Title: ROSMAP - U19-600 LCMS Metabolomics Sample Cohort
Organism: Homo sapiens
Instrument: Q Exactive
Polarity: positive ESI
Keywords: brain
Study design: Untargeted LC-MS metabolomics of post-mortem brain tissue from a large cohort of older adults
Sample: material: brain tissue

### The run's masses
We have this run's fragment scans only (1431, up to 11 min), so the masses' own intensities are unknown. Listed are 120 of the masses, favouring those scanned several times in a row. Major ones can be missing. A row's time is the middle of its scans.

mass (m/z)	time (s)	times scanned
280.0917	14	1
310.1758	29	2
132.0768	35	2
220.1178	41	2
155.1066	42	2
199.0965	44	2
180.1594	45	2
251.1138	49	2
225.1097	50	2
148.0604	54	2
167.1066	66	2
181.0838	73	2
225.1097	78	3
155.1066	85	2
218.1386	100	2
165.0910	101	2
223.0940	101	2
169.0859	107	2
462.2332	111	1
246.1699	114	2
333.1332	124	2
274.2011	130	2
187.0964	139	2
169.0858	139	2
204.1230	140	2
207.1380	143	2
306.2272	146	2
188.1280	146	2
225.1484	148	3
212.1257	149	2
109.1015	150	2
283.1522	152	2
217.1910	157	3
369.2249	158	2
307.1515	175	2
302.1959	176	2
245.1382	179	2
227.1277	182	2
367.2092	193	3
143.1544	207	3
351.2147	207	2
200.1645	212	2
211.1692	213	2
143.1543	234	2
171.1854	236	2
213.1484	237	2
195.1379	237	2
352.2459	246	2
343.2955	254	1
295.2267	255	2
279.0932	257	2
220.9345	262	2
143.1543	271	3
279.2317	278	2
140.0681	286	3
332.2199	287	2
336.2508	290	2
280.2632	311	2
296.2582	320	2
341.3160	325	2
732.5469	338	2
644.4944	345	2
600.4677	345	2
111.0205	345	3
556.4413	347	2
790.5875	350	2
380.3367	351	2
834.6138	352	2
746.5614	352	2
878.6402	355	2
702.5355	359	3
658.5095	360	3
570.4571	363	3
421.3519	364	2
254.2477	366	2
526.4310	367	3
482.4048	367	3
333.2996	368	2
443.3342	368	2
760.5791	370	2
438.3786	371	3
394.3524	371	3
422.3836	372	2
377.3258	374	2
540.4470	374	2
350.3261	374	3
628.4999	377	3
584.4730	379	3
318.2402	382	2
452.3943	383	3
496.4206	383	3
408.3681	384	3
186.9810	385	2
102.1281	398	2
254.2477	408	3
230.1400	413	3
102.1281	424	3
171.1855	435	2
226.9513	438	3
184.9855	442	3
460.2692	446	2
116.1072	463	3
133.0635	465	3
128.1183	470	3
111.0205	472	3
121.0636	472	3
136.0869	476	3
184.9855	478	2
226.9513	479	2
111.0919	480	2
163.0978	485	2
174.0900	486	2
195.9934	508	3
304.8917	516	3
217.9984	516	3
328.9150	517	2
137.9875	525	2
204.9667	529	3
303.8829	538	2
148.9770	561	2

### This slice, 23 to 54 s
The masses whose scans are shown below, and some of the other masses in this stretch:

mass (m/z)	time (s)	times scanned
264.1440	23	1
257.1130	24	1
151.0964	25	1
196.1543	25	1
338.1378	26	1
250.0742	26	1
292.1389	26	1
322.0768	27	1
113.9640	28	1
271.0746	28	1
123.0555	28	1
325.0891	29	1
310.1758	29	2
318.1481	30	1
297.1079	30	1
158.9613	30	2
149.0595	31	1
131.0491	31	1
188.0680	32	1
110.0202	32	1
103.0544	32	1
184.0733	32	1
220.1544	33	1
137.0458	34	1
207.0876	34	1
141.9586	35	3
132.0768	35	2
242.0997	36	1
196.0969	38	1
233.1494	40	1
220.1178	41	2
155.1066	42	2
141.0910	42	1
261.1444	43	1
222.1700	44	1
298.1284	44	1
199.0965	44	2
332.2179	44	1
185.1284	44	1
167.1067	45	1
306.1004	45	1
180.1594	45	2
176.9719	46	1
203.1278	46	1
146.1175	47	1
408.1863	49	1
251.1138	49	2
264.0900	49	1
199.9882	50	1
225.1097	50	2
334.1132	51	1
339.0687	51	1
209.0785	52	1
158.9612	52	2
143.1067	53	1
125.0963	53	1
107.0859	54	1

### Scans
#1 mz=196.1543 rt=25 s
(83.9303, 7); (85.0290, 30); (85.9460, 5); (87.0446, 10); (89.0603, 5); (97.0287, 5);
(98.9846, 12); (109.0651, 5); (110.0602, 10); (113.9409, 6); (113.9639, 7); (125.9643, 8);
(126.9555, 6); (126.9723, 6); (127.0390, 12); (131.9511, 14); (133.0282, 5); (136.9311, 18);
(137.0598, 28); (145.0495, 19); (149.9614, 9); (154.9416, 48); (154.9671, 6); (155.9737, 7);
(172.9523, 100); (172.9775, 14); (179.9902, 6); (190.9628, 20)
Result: No formula scored well. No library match.

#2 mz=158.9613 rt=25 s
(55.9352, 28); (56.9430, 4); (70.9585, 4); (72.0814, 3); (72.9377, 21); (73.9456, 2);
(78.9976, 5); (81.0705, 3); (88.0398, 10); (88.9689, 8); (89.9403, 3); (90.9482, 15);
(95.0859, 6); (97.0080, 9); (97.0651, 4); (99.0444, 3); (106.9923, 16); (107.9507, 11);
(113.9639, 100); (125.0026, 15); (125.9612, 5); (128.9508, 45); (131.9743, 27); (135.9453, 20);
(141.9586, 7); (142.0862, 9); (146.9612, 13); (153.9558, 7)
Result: Likely salt cluster ion.

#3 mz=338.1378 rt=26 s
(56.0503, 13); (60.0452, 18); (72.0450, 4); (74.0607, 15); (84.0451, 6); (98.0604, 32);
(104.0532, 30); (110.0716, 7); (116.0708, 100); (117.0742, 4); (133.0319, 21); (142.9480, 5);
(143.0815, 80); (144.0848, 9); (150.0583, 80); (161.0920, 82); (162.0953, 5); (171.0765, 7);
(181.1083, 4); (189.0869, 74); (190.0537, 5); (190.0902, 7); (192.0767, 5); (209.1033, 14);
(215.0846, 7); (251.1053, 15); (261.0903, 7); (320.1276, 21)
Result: [M+H]+ of C12H23N3O6S; a weak lead is Ser-Thr-Met, CSCCC(NC(=O)C(NC(=O)C(N)CO)C(C)O)C(=O)O or something close to it.
Assigned peaks:
- 56.0503 = C3H6N+
- 60.0452 = C2H6NO+
- 72.0450 = C3H6NO+
- 74.0607 = C3H8NO+
- 84.0451 = C4H6NO+
- 98.0604 = C5H8NO+
- 104.0532 = C4H10NS+
- 110.0716 = C5H8N3+
- 116.0708 = C5H10NO2+
- 133.0319 = C5H9O2S+
- 143.0815 = C6H11N2O2+
- 150.0583 = C5H12NO2S+
- 161.0920 = C6H13N2O3+
- 171.0765 = C7H11N2O3+
- 181.1083 = C7H17O5+
- 189.0869 = C7H13N2O4+
- 190.0537 = C7H12NO3S+
- 192.0767 = C9H10N3O2+
- 215.0846 = C9H15N2O2S+
- 261.0903 = C10H17N2O4S+
- 320.1276 = C12H22N3O5S+
Chance of each structure for C12H23N3O6S [M+H]+:
- Ser-Thr-Met, CSCCC(NC(=O)C(NC(=O)C(N)CO)C(C)O)C(=O)O: 0.41
- not listed: 0.59

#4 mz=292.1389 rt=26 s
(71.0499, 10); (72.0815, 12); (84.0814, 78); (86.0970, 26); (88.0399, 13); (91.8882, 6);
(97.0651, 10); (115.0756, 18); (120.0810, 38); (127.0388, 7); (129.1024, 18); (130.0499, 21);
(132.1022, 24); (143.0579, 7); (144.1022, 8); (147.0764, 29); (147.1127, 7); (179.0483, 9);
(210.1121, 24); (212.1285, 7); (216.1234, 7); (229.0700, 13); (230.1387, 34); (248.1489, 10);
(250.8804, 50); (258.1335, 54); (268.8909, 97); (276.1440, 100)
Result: Ion formula C12H22NO7+; adduct and structure open.

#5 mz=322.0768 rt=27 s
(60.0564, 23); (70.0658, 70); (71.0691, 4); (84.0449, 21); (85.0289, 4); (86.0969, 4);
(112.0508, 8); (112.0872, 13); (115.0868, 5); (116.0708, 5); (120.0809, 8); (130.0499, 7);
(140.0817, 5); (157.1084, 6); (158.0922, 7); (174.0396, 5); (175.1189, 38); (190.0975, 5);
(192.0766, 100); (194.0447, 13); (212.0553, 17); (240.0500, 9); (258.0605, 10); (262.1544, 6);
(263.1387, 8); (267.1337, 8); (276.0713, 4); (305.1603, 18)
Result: Ion formula C11H16NO10+; adduct and structure open. A better scan would help confirm this.

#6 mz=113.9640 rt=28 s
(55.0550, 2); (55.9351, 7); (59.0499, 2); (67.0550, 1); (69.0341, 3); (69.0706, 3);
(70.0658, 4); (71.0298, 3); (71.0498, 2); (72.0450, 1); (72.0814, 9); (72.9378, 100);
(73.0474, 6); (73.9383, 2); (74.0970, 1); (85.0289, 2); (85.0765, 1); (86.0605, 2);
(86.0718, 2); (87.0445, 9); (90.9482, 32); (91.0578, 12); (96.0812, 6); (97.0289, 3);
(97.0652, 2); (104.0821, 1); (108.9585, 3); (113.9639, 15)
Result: Reads as iron adduct ion (FeC2H4NO+).

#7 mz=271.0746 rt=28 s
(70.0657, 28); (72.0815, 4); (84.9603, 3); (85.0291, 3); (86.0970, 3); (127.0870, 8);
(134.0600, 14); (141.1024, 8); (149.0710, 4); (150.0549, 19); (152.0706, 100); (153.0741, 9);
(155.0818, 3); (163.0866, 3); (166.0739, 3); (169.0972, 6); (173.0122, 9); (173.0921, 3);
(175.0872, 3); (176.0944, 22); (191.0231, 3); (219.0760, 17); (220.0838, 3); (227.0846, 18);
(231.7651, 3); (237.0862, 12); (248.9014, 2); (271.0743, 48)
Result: C11H15N2O4S+; most likely C11H14N2O4S as [M+H]+. No structure assigned.
Assigned peaks:
- 70.0657 = C4H8N+
- 127.0870 = C6H11N2O+
- 134.0600 = C8H8NO+
- 141.1024 = C7H13N2O+
- 149.0710 = C8H9N2O+
- 150.0549 = C8H8NO2+
- 152.0706 = C8H10NO2+
- 169.0972 = C8H13N2O2+
- 176.0944 = C10H12N2O+•
- 219.0760 = C11H11N2O3+
- 227.0846 = C10H15N2O2S+
- 271.0743 = C11H15N2O4S+ (precursor)
Chance of each structure for C11H14N2O4S [M+H]+:
- Cc1ncc(CO)c(C2NC(C(=O)O)CS2)c1O: 0.23
- Cc1ncc(CO)c(C=NC(CS)C(=O)O)c1O (in silico): 0.04
- not listed: 0.73

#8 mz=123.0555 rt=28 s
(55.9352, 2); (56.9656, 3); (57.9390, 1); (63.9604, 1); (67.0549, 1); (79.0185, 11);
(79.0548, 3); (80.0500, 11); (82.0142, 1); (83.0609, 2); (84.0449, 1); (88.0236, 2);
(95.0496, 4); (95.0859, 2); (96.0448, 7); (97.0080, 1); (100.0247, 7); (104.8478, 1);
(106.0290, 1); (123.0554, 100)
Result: [M+H]+ of C6H6N2O, probably Nicotinamide, NC(=O)c1cccnc1. Likely class: Pyridines and derivatives.
Assigned peaks:
- 67.0549 = C5H7+
- 79.0185 = C5H3O+
- 80.0500 = C5H6N+
- 84.0449 = C4H6NO+
- 96.0448 = C5H6NO+
- 106.0290 = C6H4NO+
- 123.0554 = C6H7N2O+ (precursor)
Chance of each structure for C6H6N2O [M+H]+:
- Nicotinamide, NC(=O)c1cccnc1: 0.85
- not listed: 0.15

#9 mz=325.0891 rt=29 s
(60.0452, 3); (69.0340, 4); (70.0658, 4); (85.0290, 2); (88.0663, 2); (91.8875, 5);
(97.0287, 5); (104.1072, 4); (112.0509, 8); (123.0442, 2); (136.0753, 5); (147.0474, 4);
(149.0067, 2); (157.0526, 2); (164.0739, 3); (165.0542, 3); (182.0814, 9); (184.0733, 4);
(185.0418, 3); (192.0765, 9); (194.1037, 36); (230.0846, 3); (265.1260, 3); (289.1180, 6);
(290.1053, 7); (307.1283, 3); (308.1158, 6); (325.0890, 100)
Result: Low-mass fragments fit 123.0442 C7H7O2+, 112.0509 C4H6N3O+, 104.1072 C5H14NO+, 97.0287 C5H5O2+, 85.0290 C4H5O2+, 69.0340 C4H5O+. No formula scored well. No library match.

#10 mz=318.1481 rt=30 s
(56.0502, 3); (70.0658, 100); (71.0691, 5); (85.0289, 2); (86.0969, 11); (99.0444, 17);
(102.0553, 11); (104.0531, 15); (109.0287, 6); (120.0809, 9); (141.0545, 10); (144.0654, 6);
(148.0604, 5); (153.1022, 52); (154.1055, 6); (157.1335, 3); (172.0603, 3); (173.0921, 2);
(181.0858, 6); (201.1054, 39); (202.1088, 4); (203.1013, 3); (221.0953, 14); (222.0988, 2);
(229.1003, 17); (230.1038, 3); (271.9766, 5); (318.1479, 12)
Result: [M+H]+ of C13H23N3O4S; a weak lead is Pro-Met-Ala, CSCCC(NC(=O)C1CCCN1)C(=O)NC(C)C(=O)O or something close to it. Likely class: Carboxylic acids and derivatives.
Assigned peaks:
- 70.0658 = C4H8N+
- 86.0969 = C5H12N+
- 99.0444 = C5H7O2+
- 102.0553 = C4H8NO2+
- 104.0531 = C4H10NS+
- 109.0287 = C6H5O2+
- 120.0809 = C8H10N+
- 141.0545 = C7H9O3+
- 144.0654 = C6H10NO3+
- 148.0604 = C5H10NO4+
- 153.1022 = C8H13N2O+
- 181.0858 = C10H13O3+
- 201.1054 = C9H17N2OS+
- 221.0953 = C8H17N2O3S+
- 229.1003 = C10H17N2O2S+
- 318.1479 = C13H24N3O4S+ (precursor)

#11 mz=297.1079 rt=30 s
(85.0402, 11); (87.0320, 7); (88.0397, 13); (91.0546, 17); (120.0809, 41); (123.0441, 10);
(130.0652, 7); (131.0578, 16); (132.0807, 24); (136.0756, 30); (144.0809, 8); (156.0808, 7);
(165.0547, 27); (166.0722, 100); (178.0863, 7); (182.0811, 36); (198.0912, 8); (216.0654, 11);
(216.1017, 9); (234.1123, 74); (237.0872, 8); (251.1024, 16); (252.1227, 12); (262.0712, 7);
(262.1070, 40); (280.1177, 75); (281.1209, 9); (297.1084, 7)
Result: [M+H]+ of C13H16N2O6; a weak lead is Aspartyltyrosine, NC(CC(=O)O)C(=O)NC(Cc1ccc(O)cc1)C(=O)O or something close to it.
Assigned peaks:
- 85.0402 = C3H5N2O+
- 88.0397 = C3H6NO2+
- 91.0546 = C7H7+
- 120.0809 = C8H10N+
- 123.0441 = C7H7O2+
- 130.0652 = C9H8N+
- 132.0807 = C9H10N+
- 136.0756 = C8H10NO+
- 144.0809 = C10H10N+
- 156.0808 = C11H10N+
- 165.0547 = C9H9O3+
- 166.0722 = C5H12NO5+
- 178.0863 = C10H12NO2+
- 182.0811 = C9H12NO3+
- 216.0654 = C12H10NO3+
- 237.0872 = C11H13N2O4+
- 251.1024 = C12H15N2O4+
- 262.0712 = C13H12NO5+
- 297.1084 = C13H17N2O6+ (precursor)
Chance of each structure for C13H16N2O6 [M+H]+:
- Aspartyltyrosine, NC(CC(=O)O)C(=O)NC(Cc1ccc(O)cc1)C(=O)O: 0.36
- NC(=O)CC(NC(Cc1ccc(O)cc1)C(=O)O)C(=O)O: 0.04
- not listed: 0.60

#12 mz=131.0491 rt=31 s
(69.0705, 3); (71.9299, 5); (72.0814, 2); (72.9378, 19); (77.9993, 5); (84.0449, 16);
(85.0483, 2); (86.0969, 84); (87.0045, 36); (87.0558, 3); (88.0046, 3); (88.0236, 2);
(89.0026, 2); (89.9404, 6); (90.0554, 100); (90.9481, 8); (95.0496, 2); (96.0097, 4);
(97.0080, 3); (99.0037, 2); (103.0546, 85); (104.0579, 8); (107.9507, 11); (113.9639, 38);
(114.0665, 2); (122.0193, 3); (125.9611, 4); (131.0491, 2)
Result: Neutral losses: CO to 103.0546. Low-mass fragments fit 103.0546 C8H7+. No formula scored well. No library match.

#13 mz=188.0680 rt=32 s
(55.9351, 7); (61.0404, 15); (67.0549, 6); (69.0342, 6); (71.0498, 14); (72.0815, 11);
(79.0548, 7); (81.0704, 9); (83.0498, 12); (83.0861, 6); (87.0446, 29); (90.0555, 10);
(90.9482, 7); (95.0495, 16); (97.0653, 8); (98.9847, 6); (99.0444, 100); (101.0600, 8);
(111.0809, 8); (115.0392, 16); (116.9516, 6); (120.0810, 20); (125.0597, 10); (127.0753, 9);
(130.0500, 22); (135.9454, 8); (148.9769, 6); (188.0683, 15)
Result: [M+Na]+ of C9H11NO2, probably Phenylalanine, NC(Cc1ccccc1)C(=O)O. This ion alone may not settle the call.
Assigned peaks:
- 67.0549 = C5H7+
- 69.0342 = C4H5O+
- 71.0498 = C4H7O+
- 79.0548 = C6H7+ from *c1ccccc1
- 81.0704 = C6H9+
- 83.0498 = C5H7O+
- 83.0861 = C6H11+
- 87.0446 = C4H7O2+
- 90.0555 = C3H8NO2+
- 95.0495 = C6H7O+
- 97.0653 = C6H9O+
- 99.0444 = C5H7O2+
- 101.0600 = C5H9O2+
- 111.0809 = C7H11O+
- 115.0392 = C6H6NNa+•
- 120.0810 = C8H10N+ phenylalanine immonium
- 125.0597 = C7H9O2+
- 188.0683 = C9H11NNaO2+ (precursor)

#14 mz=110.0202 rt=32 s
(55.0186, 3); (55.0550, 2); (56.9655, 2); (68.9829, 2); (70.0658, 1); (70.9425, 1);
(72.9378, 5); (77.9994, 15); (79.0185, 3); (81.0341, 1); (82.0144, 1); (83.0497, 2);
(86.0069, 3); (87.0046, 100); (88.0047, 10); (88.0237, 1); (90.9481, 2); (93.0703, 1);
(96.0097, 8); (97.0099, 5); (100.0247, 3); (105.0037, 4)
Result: Likely inorganic or metal-containing ion. A better scan would help confirm this.

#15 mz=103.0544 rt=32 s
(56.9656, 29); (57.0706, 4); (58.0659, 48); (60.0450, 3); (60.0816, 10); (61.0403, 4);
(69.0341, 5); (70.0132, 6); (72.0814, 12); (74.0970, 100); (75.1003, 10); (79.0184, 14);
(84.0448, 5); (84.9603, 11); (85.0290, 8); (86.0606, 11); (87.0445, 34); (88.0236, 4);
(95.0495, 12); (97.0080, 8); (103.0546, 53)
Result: Ion formula probably C8H7+. The call may need more than this one scan.

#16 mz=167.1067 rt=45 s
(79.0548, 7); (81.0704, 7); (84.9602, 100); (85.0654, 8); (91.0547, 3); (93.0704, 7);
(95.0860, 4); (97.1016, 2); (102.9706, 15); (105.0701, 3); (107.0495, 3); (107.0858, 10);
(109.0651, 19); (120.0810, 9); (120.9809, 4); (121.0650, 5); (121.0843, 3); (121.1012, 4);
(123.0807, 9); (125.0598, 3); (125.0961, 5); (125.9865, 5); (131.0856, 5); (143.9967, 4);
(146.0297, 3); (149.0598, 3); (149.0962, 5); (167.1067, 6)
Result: C10H15O2+; most likely C10H14O2 as [M+H]+. No structure assigned. Some main peaks are unassigned, so the spectrum may be mixed.

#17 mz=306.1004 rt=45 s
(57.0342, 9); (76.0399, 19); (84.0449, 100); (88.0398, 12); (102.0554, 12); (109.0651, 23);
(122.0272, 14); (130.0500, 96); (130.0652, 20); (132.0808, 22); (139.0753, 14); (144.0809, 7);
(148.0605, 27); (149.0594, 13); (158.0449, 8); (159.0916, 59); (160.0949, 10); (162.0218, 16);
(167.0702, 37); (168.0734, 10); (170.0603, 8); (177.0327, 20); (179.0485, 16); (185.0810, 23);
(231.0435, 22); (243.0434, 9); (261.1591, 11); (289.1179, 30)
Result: C12H20NO6S+; most likely C12H19NO6S as [M+H]+. No structure assigned. Likely class: Carboxylic acids and derivatives.
Assigned peaks:
- 57.0342 = C3H5O+
- 76.0399 = C2H6NO2+
- 84.0449 = C4H6NO+
- 88.0398 = C3H6NO2+
- 102.0554 = C4H8NO2+
- 109.0651 = C7H9O+
- 122.0272 = C3H8NO2S+
- 130.0500 = C5H8NO3+
- 130.0652 = C9H8N+
- 132.0808 = C9H10N+
- 139.0753 = C8H11O2+
- 144.0809 = C10H10N+
- 148.0605 = C5H10NO4+
- 149.0594 = C9H9O2+
- 158.0449 = C6H8NO4+
- 162.0218 = C5H8NO3S+
- 167.0702 = C9H11O3+
- 170.0603 = C11H8NO+
- 185.0810 = C9H13O4+

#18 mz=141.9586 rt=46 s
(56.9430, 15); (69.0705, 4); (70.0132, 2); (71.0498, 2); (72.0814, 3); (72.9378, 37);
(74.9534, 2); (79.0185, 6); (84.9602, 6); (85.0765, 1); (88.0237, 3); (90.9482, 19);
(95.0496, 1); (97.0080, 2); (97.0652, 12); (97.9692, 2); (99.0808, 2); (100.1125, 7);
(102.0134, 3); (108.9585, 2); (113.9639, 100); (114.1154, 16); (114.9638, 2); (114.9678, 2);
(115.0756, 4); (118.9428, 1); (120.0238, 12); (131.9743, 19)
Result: Likely inorganic or metal-containing ion.

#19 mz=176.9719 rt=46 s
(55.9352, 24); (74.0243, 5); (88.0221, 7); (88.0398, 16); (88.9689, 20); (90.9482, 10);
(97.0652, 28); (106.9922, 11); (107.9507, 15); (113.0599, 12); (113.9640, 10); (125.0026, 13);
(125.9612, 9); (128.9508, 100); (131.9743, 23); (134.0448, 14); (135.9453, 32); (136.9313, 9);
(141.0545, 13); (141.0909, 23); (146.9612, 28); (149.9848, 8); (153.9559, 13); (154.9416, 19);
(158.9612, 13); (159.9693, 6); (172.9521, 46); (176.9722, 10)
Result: Likely inorganic or metal-containing ion.

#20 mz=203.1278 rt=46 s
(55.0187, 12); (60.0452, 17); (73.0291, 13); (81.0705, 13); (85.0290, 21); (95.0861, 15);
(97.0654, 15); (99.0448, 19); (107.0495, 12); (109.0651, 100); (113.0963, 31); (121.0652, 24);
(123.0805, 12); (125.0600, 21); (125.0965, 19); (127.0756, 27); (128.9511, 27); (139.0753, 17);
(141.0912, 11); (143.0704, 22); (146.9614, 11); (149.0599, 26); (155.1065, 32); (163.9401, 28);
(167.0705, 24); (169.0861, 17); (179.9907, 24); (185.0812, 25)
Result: C10H19O4+; most likely C10H18O4 as [M+H]+. No structure assigned.
Assigned peaks:
- 55.0187 = C3H3O+
- 73.0291 = C3H5O2+
- 81.0705 = C6H9+
- 85.0290 = C4H5O2+
- 95.0861 = C7H11+
- 97.0654 = C6H9O+
- 99.0448 = C5H7O2+
- 107.0495 = C7H7O+
- 109.0651 = C7H9O+
- 113.0963 = C7H13O+
- 121.0652 = C8H9O+
- 123.0805 = C8H11O+
- 125.0600 = C7H9O2+
- 125.0965 = C8H13O+
- 127.0756 = C7H11O2+
- 139.0753 = C8H11O2+
- 141.0912 = C8H13O2+
- 143.0704 = C7H11O3+
- 155.1065 = C9H15O2+
- 169.0861 = C9H13O3+

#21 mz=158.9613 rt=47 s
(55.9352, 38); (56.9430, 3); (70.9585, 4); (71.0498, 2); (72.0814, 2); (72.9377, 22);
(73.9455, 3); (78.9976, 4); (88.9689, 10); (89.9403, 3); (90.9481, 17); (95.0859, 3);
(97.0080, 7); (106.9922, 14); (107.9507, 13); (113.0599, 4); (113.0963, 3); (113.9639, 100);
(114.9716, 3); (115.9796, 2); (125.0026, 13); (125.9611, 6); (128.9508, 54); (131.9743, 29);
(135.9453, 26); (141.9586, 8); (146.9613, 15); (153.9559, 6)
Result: Likely salt cluster ion.

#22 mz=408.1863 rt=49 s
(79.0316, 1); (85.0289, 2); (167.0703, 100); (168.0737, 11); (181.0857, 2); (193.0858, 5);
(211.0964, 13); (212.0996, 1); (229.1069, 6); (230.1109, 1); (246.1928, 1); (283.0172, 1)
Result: [M+NH4]+ of C17H26O10; a weak lead is COc1cc(CC(O)CO)cc(OC)c1OC1OC(CO)C(O)C(O)C1O or something close to it.
Assigned peaks:
- 167.0703 = C9H11O3+
- 193.0858 = C11H13O3+
- 211.0964 = C11H15O4+
- 229.1069 = C11H17O5+

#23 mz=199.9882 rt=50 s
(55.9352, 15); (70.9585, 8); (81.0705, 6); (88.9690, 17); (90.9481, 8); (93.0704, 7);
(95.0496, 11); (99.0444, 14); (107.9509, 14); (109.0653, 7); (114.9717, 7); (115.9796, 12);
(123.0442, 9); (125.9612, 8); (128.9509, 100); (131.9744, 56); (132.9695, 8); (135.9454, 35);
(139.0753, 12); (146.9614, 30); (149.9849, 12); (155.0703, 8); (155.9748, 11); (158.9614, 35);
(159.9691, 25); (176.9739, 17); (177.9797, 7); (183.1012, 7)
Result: Likely inorganic or metal-containing ion.

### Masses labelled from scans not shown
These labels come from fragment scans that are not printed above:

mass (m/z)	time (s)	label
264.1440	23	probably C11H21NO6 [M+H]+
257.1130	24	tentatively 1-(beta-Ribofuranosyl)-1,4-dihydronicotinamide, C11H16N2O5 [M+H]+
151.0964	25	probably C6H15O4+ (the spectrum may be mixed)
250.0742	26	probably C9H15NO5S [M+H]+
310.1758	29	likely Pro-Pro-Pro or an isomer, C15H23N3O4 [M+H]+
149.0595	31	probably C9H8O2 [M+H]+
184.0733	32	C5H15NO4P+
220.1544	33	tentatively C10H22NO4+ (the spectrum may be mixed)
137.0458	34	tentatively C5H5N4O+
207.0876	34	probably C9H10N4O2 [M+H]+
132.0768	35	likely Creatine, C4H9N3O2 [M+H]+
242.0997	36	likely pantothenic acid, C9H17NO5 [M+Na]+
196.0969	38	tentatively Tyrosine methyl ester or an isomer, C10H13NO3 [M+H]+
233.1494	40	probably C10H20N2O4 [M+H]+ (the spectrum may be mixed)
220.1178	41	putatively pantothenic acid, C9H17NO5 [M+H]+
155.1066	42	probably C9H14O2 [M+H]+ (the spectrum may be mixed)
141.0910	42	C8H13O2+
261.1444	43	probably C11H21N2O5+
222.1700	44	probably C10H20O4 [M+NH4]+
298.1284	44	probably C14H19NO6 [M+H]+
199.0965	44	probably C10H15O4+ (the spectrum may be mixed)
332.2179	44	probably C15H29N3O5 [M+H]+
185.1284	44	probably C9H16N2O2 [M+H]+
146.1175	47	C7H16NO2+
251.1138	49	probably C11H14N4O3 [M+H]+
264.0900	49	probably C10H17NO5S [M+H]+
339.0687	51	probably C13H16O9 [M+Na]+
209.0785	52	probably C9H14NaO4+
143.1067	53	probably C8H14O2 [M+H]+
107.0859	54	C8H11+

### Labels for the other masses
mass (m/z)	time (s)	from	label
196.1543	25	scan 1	no label
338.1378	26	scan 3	tentatively Ser-Thr-Met or an isomer, C12H23N3O6S [M+H]+
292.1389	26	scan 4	probably C12H22NO7+
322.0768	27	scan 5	probably C11H16NO10+
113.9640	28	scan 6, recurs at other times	probably an iron adduct ion (perhaps background, or a peak's tail)
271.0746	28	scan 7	probably C11H14N2O4S [M+H]+
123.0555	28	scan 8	likely Nicotinamide, C6H6N2O [M+H]+
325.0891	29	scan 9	no label
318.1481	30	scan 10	tentatively Pro-Met-Ala or an isomer, C13H23N3O4S [M+H]+
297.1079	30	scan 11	tentatively Aspartyltyrosine or an isomer, C13H16N2O6 [M+H]+
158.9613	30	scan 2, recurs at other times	probably a salt cluster ion (perhaps background, or a peak's tail)
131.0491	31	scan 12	no label
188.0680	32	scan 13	likely Phenylalanine, C9H11NO2 [M+Na]+
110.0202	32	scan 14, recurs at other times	probably an inorganic or metal-containing ion (perhaps background, or a peak's tail)
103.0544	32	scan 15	tentatively C8H7+
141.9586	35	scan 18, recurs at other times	probably an inorganic or metal-containing ion (perhaps background, or a peak's tail)
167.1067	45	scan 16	probably C10H14O2 [M+H]+ (the spectrum may be mixed)
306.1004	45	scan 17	probably C12H19NO6S [M+H]+
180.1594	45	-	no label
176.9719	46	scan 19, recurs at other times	probably an inorganic or metal-containing ion (perhaps background, or a peak's tail)
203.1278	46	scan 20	probably C10H18O4 [M+H]+
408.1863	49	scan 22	tentatively COc1cc(CC(O)CO)cc(OC)c1OC1OC(CO)C(O)C(O)C1O or an isomer, C17H26O10 [M+NH4]+
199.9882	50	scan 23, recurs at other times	probably an inorganic or metal-containing ion (perhaps background, or a peak's tail)
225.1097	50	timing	probably [M+Na]+ of the molecule that gives 203.1278 (C10H18O4)
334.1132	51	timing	probably [M+NH4]+ of the molecule that gives 339.0687 (C13H16O9)
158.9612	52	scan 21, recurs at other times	probably a salt cluster ion (perhaps background, or a peak's tail)
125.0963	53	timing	probably [M+H-H2O]+ of the molecule that gives 143.1067 (C8H14O2)

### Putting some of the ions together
- At 46 s, 2 masses probably come from one molecule, C10H18O4: 203.1278 [M+H]+ and 225.1097 [M+Na]+.
- At 51 s, 2 masses probably come from one molecule, C13H16O9: 339.0687 [M+Na]+ and 334.1132 [M+NH4]+.
- At 53 s, 2 masses probably come from one molecule, C8H14O2: 143.1067 [M+H]+ and 125.0963 [M+H-H2O]+.